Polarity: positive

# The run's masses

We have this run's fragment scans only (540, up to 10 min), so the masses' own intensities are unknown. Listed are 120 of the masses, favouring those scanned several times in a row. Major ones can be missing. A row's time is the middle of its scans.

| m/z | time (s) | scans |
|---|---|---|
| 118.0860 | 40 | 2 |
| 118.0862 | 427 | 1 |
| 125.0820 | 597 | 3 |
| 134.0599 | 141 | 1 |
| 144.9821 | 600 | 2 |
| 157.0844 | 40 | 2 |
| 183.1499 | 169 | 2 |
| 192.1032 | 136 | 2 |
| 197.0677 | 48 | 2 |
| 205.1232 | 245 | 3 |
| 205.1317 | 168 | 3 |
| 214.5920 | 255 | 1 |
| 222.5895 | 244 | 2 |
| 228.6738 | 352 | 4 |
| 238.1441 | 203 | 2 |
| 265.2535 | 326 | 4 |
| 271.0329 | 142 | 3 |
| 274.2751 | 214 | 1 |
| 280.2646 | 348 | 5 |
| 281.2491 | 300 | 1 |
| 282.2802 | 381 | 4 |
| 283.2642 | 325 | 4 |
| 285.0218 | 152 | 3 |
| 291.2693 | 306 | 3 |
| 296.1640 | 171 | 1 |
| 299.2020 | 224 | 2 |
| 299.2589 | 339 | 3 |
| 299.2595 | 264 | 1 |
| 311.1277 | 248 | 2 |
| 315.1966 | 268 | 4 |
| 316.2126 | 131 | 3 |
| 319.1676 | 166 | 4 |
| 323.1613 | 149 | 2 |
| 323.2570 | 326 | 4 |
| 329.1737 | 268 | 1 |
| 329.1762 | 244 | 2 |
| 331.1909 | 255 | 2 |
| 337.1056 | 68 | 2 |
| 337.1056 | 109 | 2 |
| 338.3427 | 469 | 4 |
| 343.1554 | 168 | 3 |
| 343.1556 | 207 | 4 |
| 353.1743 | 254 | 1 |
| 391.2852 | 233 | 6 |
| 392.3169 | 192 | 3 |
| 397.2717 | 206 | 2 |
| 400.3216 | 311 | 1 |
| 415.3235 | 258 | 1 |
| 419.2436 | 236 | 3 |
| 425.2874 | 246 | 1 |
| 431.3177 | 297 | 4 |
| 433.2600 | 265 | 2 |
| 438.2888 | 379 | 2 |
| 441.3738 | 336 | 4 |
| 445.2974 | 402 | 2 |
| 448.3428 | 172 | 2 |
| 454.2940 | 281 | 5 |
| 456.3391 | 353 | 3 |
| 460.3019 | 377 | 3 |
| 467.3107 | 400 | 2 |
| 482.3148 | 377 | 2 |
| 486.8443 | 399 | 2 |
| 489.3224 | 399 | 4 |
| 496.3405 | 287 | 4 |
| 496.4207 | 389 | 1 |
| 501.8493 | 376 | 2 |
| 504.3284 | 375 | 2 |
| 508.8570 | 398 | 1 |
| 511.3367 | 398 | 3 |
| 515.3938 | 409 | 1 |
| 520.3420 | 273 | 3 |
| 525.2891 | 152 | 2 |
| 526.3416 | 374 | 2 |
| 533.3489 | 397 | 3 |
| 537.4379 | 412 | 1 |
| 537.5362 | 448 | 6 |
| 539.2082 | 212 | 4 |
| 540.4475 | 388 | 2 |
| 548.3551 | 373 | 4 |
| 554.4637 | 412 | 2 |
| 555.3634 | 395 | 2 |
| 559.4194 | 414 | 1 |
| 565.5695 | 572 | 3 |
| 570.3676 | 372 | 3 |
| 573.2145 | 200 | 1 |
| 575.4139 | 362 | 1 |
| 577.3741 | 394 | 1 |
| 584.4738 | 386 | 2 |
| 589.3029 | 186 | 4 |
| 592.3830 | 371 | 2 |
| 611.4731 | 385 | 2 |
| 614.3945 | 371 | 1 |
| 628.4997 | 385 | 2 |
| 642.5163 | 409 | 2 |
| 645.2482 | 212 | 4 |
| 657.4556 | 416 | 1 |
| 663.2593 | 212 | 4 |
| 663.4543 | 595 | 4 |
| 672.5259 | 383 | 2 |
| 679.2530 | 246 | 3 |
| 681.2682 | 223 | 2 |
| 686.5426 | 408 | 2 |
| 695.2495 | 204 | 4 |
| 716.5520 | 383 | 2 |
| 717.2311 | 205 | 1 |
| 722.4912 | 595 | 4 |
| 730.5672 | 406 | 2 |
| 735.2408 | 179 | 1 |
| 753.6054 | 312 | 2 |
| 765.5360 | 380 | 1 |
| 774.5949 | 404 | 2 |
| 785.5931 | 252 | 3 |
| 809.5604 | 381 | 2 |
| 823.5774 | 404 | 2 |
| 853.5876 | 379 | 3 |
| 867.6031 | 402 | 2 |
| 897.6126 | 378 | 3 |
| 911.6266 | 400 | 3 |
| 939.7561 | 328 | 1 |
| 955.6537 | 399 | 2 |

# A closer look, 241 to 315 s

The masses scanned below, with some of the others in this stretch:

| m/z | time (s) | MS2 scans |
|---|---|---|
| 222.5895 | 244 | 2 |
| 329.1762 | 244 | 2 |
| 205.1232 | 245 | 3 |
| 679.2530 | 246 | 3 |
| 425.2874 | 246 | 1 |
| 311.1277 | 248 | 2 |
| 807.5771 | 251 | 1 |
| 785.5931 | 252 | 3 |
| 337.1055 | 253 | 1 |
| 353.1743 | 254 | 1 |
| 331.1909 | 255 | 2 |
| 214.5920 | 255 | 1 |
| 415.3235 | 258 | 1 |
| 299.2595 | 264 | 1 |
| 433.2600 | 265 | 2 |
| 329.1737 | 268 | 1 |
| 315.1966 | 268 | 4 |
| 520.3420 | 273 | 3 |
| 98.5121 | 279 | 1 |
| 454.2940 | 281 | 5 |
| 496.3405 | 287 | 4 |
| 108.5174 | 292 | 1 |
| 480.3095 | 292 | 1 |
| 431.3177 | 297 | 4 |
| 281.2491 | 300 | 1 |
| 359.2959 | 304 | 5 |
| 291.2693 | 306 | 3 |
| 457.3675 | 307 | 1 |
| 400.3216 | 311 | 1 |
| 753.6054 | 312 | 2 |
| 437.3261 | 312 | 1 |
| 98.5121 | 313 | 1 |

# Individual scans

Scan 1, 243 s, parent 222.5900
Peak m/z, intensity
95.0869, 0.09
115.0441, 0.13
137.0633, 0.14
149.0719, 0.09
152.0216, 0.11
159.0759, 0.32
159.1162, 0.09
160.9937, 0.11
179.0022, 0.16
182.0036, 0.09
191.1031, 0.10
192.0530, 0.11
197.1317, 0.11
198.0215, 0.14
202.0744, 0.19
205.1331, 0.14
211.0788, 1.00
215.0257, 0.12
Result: No formula scored well. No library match.

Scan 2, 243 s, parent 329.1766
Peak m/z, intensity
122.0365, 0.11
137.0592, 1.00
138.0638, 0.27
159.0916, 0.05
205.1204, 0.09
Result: C20H25O4+; most likely C20H24O4 as [M+H]+. No structure assigned. A better scan would help confirm this. Confidence 0.82.
Structure candidates for C20H24O4 [M+H]+, most likely first:
  Guaiacin, COc1cc(C2c3cc(O)c(OC)cc3CC(C)C2C)ccc1O 0.19
  not listed 0.81
Peaks:
  122.0365 C7H6O2+•
  137.0592 C8H9O2+

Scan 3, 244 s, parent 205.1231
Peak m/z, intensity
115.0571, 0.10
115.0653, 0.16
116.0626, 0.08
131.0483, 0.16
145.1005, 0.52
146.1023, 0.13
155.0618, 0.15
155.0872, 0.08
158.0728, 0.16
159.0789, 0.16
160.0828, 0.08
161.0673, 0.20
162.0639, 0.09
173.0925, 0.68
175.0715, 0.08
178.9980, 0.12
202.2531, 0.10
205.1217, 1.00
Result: Ion formula probably C13H17O2+.

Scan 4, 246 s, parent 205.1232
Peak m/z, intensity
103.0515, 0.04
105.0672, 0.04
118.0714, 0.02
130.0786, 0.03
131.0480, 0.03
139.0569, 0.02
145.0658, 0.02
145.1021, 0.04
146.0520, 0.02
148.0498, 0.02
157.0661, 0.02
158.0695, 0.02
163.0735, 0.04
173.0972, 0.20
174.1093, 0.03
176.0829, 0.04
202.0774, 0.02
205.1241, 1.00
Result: Mass differences fit CH4O to 173.0972, C2H4O2 to 145.1021. By mass alone: 145.1021 C11H13+. No formula scored well. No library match.

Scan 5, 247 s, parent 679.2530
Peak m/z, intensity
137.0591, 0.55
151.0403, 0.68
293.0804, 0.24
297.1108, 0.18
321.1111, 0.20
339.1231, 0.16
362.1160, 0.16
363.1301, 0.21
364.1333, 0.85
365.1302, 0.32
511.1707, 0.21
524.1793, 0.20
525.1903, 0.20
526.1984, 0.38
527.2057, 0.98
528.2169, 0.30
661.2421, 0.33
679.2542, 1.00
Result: Formula C32H39FN2O13 ([M+H]+), rings plus double bonds: 14. No structure assigned.
Peaks:
  137.0591 C8H9O2+
  151.0403 C5H8FO4+
  661.2421 C32H38FN2O12+ loss of H2O
  679.2542 C32H40FN2O13+ (precursor)

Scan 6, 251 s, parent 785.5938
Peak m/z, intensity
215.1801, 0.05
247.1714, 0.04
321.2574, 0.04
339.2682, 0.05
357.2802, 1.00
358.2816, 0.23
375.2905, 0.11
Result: Ion formula C48H81O8+; adduct and structure open. Confidence 1.00.
Peaks:
  215.1801 C16H23+
  321.2574 C24H33+
  339.2682 C24H35O+
  357.2802 C24H37O2+
  375.2905 C24H39O3+

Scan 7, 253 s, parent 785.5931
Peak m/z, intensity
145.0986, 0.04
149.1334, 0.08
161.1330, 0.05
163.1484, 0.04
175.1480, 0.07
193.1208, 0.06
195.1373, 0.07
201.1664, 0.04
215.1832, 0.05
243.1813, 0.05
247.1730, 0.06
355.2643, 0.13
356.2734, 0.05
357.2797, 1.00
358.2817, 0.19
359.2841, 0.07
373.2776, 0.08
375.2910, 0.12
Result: Ion formula C48H81O8+; adduct and structure open. Confidence 1.00. Likely class: Steroids and steroid derivatives.
Peaks:
  149.1334 C11H17+
  161.1330 C12H17+
  163.1484 C12H19+
  175.1480 C13H19+
  193.1208 C12H17O2+
  195.1373 C12H19O2+
  355.2643 C24H35O2+
  357.2797 C24H37O2+
  375.2910 C24H39O3+

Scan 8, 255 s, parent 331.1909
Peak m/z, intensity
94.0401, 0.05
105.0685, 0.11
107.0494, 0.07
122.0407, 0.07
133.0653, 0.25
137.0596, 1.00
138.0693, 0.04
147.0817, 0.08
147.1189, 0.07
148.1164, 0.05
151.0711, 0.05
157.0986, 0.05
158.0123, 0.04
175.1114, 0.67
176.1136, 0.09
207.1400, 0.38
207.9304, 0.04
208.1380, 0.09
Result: C20H27O4+; most likely C20H26O4 as [M+H]+. No structure assigned. A better scan would help confirm this. Confidence 0.80.
Structure candidates for C20H26O4 [M+H]+, most likely first:
  Carnosol, CC(C)c1cc2c(c(O)c1O)C13CCCC(C)(C)C1CC2OC3=O 0.43
  CC(C)c1cc(O)c2c(c1O)C1CC3C(C)(C)CCCC23C(=O)O1 0.05
  not listed 0.52
Peaks:
  107.0494 C7H7O+
  133.0653 C9H9O+
  137.0596 C8H9O2+
  175.1114 C12H15O+

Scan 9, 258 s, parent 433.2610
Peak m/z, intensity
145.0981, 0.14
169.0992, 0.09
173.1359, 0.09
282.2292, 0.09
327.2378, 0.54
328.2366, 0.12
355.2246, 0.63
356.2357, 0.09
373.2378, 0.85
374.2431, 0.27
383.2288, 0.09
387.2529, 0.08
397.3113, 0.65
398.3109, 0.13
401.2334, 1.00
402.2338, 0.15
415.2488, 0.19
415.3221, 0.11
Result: Ion formula probably C25H37O6+. A better scan would help confirm this. Confidence 0.77.
Peaks:
  355.2246 C23H31O3+ loss of C2H6O3
  373.2378 C23H33O4+ loss of C2H4O2
  387.2529 C24H35O4+ loss of CH2O2
  401.2334 C24H33O5+ loss of CH4O
  415.2488 C25H35O5+ loss of H2O

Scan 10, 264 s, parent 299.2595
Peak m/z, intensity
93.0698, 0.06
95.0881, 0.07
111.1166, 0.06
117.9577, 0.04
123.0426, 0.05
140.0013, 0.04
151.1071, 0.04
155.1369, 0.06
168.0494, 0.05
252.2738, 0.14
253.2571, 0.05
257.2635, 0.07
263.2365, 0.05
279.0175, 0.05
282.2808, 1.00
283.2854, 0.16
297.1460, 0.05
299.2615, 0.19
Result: Ion formula C18H35O3+; adduct and structure open. A better scan would help confirm this. Much of the strong signal is not assigned to this ion.

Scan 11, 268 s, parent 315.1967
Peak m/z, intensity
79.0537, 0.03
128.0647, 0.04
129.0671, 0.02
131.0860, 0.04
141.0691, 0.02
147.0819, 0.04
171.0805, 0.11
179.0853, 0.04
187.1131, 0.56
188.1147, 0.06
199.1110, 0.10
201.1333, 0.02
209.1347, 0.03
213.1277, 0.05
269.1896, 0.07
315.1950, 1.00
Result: Ion formula C20H27O3+; adduct and structure open. A better scan would help confirm this.

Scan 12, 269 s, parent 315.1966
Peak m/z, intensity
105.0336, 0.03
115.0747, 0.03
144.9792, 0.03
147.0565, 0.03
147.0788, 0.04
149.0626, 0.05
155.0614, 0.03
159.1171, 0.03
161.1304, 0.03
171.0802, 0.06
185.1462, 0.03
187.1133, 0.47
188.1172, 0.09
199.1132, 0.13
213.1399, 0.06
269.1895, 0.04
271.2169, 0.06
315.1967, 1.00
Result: Ion formula C20H27O3+; adduct and structure open. A better scan would help confirm this.

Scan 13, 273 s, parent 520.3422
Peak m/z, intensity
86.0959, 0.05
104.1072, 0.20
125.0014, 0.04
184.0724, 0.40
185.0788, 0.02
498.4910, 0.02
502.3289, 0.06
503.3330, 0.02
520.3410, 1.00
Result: lysophosphatidylcholine; LPC 18:2; C26H50NO7P; [M+H]+. Double-bond position and branching are not determined.
Peaks:
  86.0959 C5H12N+
  104.1072 C5H14NO+
  184.0724 C5H15NO4P+
  502.3289 C26H49NO6P+ loss of H2O
  520.3410 C26H51NO7P+ (precursor)

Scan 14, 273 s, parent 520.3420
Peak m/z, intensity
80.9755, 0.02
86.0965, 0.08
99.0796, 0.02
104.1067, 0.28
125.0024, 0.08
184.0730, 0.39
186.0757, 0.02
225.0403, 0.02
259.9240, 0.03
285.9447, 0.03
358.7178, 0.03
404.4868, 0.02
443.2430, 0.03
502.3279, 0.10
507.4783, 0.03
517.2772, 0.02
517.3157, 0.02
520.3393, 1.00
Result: Lipid: LPC 18:2 (C26H50NO7P, [M+H]+).
Peaks:
  86.0965 C5H12N+
  99.0796 C6H11O+
  104.1067 C5H14NO+
  184.0730 C5H15NO4P+
  502.3279 C26H49NO6P+ loss of H2O
  520.3393 C26H51NO7P+ (precursor)

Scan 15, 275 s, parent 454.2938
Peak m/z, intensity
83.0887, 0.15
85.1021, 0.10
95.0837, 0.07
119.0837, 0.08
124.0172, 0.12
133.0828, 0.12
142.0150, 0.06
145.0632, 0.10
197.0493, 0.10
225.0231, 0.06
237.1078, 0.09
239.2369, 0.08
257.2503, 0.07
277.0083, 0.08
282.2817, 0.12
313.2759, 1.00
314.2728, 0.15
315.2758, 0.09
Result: Fragments are those of a lysophosphatidylethanolamine. Mass fits LPE 16:0, C21H44NO7P, as [M+H]+. The spectrum gives chain length, not branching or attachment site.
Peaks:
  85.1021 C6H13+
  239.2369 C16H31O+

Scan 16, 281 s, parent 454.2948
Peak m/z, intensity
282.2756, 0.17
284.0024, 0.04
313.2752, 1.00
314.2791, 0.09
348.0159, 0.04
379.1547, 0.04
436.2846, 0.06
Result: Fragments are those of a lysophosphatidylethanolamine. Mass fits LPE 16:0, C21H44NO7P, as [M+H]+.
Peaks:
  313.2752 C19H37O3+
  436.2846 C21H43NO6P+ loss of H2O

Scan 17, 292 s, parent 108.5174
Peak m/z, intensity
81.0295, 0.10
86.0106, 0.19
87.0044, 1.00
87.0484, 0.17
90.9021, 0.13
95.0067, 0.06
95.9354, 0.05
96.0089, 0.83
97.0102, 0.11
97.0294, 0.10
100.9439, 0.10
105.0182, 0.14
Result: No formula scored well. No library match.

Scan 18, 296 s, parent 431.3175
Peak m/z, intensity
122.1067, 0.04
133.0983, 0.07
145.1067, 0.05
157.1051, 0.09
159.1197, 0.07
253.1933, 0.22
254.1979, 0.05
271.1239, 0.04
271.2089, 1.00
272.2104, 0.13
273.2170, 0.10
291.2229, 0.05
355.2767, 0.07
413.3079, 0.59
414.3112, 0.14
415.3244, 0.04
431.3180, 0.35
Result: Ion formula C27H43O4+; adduct and structure open. A better scan would help confirm this.

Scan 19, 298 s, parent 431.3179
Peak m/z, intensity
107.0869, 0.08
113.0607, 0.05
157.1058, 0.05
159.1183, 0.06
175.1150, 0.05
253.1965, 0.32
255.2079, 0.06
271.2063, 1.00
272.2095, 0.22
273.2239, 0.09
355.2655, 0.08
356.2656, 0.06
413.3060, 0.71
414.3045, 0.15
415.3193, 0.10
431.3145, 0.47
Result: Ion formula C27H43O4+; adduct and structure open. A better scan would help confirm this. Confidence 0.97.
Peaks:
  113.0607 C6H9O2+
  253.1965 C19H25+
  271.2063 C19H27O+
  413.3060 C27H41O3+ loss of H2O
  431.3145 C27H43O4+ (precursor)

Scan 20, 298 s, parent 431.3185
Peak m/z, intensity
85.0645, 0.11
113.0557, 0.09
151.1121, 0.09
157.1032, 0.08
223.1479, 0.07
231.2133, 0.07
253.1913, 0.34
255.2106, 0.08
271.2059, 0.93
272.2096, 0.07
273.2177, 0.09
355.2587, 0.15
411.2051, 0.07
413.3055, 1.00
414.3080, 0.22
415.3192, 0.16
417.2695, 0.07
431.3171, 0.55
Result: Ion formula probably C27H43O4+. Confidence 0.54.
Peaks:
  85.0645 C5H9O+
  151.1121 C10H15O+
  223.1479 C17H19+
  255.2106 C19H27+
  271.2059 C19H27O+
  413.3055 C27H41O3+ loss of H2O
  431.3171 C27H43O4+ (precursor)

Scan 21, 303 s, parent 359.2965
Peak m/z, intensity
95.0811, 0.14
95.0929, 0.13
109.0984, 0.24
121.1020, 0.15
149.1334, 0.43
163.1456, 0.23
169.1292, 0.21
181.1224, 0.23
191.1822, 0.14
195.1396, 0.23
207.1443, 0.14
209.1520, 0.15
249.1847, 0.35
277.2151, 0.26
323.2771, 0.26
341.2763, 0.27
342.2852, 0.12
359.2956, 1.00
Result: Ion formula probably C24H39O2+.

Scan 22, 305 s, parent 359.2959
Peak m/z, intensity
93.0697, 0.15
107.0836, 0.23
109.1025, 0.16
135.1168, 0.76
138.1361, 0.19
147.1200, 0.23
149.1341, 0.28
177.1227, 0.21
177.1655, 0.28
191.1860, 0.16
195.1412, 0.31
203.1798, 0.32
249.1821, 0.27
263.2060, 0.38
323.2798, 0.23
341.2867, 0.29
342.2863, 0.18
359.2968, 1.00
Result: Ion formula probably C24H39O2+. A better scan would help confirm this.

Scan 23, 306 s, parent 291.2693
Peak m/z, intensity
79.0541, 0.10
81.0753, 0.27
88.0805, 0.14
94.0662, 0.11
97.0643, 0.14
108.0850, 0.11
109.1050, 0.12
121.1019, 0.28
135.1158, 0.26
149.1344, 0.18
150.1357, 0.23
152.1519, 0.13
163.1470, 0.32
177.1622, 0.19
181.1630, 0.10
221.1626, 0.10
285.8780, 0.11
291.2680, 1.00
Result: Ion formula C20H35O+; adduct and structure open.

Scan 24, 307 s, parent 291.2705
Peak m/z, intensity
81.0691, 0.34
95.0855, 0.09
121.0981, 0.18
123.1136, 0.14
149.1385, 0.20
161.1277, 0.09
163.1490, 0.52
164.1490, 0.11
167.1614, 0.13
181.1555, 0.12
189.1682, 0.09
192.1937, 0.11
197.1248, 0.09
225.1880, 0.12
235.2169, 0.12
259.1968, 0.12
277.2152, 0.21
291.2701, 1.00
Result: Ion formula C20H35O+; adduct and structure open. A better scan would help confirm this.

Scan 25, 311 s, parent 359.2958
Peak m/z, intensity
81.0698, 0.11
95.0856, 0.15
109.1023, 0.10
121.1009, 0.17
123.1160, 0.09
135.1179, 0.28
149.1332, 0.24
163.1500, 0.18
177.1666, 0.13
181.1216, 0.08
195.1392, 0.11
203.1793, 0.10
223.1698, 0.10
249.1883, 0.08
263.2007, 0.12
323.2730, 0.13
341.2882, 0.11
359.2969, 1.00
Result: Ion formula C24H39O2+; adduct and structure open. Confidence 1.00.
Peaks:
  81.0698 C6H9+
  95.0856 C7H11+
  121.1009 C9H13+
  123.1160 C9H15+
  149.1332 C11H17+
  181.1216 C11H17O2+
  203.1793 C15H23+
  223.1698 C14H23O2+
  263.2007 C17H27O2+ loss of C7H12
  323.2730 C24H35+ loss of 2 H2O
  359.2969 C24H39O2+ (precursor)

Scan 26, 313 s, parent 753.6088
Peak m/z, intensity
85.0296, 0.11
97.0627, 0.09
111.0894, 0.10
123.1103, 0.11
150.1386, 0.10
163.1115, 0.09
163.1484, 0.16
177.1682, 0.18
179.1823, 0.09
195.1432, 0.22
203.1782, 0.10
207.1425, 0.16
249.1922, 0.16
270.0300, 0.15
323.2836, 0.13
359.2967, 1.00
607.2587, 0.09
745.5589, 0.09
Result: Ion formula C48H81O6+; adduct and structure open. A better scan would help confirm this.

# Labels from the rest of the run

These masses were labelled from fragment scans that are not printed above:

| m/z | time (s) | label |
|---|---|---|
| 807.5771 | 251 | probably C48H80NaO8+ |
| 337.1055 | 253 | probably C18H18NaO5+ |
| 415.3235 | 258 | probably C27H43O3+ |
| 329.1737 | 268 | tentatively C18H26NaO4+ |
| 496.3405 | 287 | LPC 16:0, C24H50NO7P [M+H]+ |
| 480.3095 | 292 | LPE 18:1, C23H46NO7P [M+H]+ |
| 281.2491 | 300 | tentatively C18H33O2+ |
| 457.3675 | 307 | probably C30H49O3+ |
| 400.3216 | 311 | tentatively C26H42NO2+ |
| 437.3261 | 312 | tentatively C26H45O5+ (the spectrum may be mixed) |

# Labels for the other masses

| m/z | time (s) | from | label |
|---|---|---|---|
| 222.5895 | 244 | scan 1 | unknown |
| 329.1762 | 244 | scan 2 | probably C20H24O4 [M+H]+ |
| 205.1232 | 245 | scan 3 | tentatively C13H17O2+ |
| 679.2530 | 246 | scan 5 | probably C32H39FN2O13 [M+H]+ |
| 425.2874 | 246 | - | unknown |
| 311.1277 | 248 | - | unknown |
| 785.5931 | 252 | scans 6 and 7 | C48H81O8+ |
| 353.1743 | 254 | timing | probably [M+Na]+ of the molecule that gives 331.1909 (C20H26O4) |
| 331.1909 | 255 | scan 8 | probably C20H26O4 [M+H]+ |
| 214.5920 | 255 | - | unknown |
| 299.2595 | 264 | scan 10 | probably C18H35O3+ (the spectrum may be mixed) |
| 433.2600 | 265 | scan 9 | tentatively C25H37O6+ |
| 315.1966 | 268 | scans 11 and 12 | probably C20H27O3+ |
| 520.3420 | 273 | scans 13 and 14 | LPC 18:2, C26H50NO7P [M+H]+ |
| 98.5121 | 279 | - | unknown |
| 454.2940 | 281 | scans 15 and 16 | LPE 16:0, C21H44NO7P [M+H]+ |
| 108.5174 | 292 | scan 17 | unknown |
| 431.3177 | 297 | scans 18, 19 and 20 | probably C27H43O4+ |
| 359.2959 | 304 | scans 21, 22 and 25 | tentatively C24H39O2+ |
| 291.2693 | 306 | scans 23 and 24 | probably C20H35O+ |
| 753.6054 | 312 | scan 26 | probably C48H81O6+ |
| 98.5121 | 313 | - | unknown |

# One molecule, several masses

- At 255 s, 2 masses probably come from one molecule, C20H26O4: 331.1909 [M+H]+ and 353.1743 [M+Na]+.